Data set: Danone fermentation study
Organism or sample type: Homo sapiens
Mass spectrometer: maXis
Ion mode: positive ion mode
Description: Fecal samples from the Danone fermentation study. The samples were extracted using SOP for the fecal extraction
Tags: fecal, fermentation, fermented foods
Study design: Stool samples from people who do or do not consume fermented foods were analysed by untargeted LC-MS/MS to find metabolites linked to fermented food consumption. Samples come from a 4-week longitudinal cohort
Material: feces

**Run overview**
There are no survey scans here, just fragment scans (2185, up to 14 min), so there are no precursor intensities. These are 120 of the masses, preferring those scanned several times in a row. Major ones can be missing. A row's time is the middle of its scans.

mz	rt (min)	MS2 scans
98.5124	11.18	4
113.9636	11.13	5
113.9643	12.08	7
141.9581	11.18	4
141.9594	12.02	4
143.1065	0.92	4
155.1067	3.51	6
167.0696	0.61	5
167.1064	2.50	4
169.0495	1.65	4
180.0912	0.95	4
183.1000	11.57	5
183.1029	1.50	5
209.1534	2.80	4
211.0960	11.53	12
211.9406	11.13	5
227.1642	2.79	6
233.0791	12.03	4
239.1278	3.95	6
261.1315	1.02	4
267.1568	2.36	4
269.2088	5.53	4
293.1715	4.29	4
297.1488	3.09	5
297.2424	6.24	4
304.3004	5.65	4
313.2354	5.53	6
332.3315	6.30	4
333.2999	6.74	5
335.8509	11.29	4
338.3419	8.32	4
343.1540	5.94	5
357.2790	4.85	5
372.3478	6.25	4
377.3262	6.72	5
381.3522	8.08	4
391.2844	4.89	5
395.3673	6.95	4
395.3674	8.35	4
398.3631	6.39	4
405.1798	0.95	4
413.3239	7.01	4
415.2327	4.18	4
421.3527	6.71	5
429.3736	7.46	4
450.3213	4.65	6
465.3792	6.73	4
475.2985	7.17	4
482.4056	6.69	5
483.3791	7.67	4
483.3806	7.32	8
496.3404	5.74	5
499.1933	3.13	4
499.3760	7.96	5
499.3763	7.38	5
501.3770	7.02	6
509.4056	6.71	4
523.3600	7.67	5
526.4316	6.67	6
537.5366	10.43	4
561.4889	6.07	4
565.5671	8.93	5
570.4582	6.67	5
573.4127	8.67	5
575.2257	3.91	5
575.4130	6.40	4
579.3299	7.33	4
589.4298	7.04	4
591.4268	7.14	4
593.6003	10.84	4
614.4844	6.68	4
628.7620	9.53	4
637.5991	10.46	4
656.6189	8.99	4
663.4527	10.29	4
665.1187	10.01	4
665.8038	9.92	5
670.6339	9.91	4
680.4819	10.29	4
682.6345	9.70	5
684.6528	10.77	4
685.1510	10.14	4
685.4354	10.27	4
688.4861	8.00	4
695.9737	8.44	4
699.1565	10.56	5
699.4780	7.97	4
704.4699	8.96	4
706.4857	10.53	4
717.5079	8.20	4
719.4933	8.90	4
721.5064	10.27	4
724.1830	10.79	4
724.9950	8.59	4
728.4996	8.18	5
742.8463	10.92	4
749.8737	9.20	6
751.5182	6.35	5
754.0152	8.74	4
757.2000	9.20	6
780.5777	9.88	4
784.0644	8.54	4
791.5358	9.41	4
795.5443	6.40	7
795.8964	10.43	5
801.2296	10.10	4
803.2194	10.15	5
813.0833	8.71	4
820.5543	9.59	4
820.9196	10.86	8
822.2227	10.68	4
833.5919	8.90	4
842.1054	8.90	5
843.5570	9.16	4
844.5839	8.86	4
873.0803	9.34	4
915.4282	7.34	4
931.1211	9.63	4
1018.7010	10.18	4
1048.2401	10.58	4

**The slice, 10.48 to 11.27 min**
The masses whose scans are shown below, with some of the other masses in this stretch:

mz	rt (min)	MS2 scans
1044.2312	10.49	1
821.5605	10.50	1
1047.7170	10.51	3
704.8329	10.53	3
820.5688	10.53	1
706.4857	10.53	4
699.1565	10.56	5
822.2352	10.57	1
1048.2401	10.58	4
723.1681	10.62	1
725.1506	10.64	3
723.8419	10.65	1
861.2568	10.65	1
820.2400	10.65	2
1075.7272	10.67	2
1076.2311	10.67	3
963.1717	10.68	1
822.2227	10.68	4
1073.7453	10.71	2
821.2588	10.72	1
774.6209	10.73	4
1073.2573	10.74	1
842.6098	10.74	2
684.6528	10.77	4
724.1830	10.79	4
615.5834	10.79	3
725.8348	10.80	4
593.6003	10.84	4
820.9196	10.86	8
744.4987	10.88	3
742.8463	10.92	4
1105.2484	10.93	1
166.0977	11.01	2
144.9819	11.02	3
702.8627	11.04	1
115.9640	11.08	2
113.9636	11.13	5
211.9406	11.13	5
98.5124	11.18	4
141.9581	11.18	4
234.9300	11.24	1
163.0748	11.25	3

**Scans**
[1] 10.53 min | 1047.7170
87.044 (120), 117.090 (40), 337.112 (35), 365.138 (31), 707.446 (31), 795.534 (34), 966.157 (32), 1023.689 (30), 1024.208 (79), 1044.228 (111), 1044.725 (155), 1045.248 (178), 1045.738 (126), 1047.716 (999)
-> Small ions: 87.044 C4H7O2+. No formula scored well. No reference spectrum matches.

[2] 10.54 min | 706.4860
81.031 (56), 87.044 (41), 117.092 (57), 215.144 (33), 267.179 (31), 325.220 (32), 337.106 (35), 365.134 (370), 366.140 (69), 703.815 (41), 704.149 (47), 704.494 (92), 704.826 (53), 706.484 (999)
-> Small ions: 117.092 C6H13O2+, 87.044 C4H7O2+. No formula scored well. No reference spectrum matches.

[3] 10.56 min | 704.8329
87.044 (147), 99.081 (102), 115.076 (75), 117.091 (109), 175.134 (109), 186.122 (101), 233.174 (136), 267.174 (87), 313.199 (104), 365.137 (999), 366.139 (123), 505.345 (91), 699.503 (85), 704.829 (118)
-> Small ions: 99.081 C6H11O+, 87.044 C4H7O2+. No formula scored well. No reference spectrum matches.

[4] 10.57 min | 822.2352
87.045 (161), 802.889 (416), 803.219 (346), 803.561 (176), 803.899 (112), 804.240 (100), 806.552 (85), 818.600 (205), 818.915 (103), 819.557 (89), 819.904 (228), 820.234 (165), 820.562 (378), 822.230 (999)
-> Small ions: 87.045 C4H7O2+. No formula scored well. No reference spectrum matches.

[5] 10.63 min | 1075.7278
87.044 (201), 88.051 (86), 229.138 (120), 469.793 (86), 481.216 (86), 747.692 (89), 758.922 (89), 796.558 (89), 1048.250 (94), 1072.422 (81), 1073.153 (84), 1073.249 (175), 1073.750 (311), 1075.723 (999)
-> Small ions: 87.044 C4H7O2+. No formula scored well. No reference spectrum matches.

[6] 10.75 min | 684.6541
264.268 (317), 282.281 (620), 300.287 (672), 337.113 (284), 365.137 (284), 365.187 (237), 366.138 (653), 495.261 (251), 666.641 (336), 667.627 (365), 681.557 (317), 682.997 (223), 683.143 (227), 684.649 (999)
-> Ion formula probably C42H86NO5+. A better scan would help confirm this.

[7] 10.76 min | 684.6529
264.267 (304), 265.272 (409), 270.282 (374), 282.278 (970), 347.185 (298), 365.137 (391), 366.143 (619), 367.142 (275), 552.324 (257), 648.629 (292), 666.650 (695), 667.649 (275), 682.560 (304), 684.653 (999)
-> Ion formula C42H86NO5+; adduct and structure open. A better scan would help confirm this.

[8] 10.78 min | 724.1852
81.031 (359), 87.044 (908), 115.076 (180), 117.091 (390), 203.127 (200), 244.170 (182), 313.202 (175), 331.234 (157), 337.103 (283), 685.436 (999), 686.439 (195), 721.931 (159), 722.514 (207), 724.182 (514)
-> Small ions: 117.091 C6H13O2+, 115.076 C6H11O2+, 87.044 C4H7O2+. No formula scored well. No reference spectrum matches.

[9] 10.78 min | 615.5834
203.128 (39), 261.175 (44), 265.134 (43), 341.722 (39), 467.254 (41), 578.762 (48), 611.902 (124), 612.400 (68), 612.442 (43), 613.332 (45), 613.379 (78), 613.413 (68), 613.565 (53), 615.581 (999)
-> Ion formula probably C38H76N2NaO2+. Another ion of the same compound would help confirm this.

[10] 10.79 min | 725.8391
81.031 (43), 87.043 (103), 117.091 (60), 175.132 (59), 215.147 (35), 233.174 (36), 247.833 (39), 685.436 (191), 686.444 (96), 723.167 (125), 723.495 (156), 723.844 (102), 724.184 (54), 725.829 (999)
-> Small ions: 117.091 C6H13O2+, 87.043 C4H7O2+. No formula scored well. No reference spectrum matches.

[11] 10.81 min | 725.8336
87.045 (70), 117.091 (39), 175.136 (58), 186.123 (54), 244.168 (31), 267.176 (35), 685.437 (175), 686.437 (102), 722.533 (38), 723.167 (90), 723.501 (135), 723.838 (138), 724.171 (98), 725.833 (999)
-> Small ions: 117.091 C6H13O2+. No formula scored well. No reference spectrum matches.

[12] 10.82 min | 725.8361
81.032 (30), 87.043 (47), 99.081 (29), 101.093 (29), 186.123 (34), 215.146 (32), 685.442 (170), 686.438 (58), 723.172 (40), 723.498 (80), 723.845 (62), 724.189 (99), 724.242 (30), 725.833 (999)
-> Small ions: 99.081 C6H11O+. No formula scored well. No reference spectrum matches.

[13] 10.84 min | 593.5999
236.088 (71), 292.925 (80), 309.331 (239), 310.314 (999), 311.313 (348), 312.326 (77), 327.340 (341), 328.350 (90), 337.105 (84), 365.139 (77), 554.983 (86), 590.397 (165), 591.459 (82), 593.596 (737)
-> Ion formula C38H77N2O2+; adduct and structure open. A better scan would help confirm this. Much of the strong signal is not assigned to this ion.

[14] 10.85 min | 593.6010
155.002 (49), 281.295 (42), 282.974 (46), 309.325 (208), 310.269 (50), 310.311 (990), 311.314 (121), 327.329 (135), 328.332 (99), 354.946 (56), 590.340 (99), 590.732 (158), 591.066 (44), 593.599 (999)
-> [M+H]+ of C38H76N2O2; a weak lead is CCCCCCCCCCCCCCCCCC(=O)NCCNC(=O)CCCCCCCCCCCCCCCCC or something close to it. A better scan would help confirm this. Confidence 0.62.
Peak assignments:
  281.295 C18H37N2+
  309.325 C20H41N2+
  310.311 C20H40NO+
  593.599 C38H77N2O2+ (precursor)

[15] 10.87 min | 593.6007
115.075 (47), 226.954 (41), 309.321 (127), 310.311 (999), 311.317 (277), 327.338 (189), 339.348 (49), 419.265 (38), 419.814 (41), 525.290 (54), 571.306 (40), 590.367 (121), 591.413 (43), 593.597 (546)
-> [M+H]+ of C38H76N2O2; a weak lead is CCCCCCCCCCCCCCCCCC(=O)NCCNC(=O)CCCCCCCCCCCCCCCCC or something close to it. A better scan would help confirm this. Confidence 0.62.
Peak assignments:
  115.075 C6H11O2+
  310.311 C20H40NO+
  327.338 C20H43N2O+
  593.597 C38H77N2O2+ (precursor)

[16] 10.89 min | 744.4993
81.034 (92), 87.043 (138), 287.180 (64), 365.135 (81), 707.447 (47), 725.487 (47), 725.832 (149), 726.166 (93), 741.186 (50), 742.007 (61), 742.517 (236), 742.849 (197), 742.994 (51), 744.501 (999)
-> Small ions: 87.043 C4H7O2+, 81.034 C5H5O+. No formula scored well. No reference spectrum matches.

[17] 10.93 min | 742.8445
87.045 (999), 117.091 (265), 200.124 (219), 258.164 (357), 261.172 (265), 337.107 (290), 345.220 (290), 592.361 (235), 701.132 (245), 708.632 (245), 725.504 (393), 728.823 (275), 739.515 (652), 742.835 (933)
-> Small ions: 117.091 C6H13O2+, 87.045 C4H7O2+. No formula scored well. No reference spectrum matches.

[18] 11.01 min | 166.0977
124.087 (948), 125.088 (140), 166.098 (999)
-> Likely formula C8H11N3O ([M+H]+, ion C8H12N3O+). A better scan would help confirm this. Confidence 0.90.
Peak assignments:
  124.087 C6H10N3+
  166.098 C8H12N3O+ (precursor)

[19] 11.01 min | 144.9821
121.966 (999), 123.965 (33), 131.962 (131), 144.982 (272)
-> Likely inorganic or metal-containing ion. Confidence 0.80.

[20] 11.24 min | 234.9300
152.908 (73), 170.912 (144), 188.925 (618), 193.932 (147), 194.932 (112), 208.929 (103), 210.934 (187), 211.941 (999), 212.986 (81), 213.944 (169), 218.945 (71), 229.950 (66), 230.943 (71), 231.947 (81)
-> Likely inorganic or metal-containing ion. Confidence 0.65.

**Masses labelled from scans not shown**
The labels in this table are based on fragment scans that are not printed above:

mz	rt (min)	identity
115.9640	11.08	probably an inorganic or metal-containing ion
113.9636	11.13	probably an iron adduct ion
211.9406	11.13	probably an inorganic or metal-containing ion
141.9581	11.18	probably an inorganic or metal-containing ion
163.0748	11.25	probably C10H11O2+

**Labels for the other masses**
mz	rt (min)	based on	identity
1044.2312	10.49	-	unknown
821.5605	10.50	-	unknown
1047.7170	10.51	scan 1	unknown
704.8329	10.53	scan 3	unknown
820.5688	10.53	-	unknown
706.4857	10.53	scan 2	unknown
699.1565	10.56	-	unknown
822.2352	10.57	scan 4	unknown
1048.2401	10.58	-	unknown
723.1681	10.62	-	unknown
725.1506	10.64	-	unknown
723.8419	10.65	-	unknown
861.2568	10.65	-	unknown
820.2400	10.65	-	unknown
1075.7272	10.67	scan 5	unknown
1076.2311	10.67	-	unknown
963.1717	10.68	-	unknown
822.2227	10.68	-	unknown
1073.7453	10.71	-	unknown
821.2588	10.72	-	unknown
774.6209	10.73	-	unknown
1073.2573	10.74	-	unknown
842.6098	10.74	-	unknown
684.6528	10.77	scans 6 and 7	tentatively C42H86NO5+
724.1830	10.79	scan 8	unknown
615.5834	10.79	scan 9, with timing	probably [M+Na]+ of the molecule that gives 593.6003 (C38H76N2O2), usually a lab contaminant
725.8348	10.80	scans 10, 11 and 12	unknown
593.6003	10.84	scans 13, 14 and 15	tentatively CCCCCCCCCCCCCCCCCC(=O)NCCNC(=O)CCCCCCCCCCCCCCCCC or an isomer, C38H76N2O2 [M+H]+, usually a lab contaminant
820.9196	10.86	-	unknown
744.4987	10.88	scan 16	unknown
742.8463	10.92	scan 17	unknown
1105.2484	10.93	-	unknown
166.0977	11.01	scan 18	probably C8H11N3O [M+H]+
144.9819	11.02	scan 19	probably an inorganic or metal-containing ion
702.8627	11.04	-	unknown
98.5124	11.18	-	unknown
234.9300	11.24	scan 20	probably an inorganic or metal-containing ion

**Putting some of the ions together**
- At 10.84 min, 2 masses probably come from one molecule, tentatively CCCCCCCCCCCCCCCCCC(=O)NCCNC(=O)CCCCCCCCCCCCCCCCC or an isomer (C38H76N2O2), usually a lab contaminant: 593.6003 [M+H]+ and 615.5834 [M+Na]+.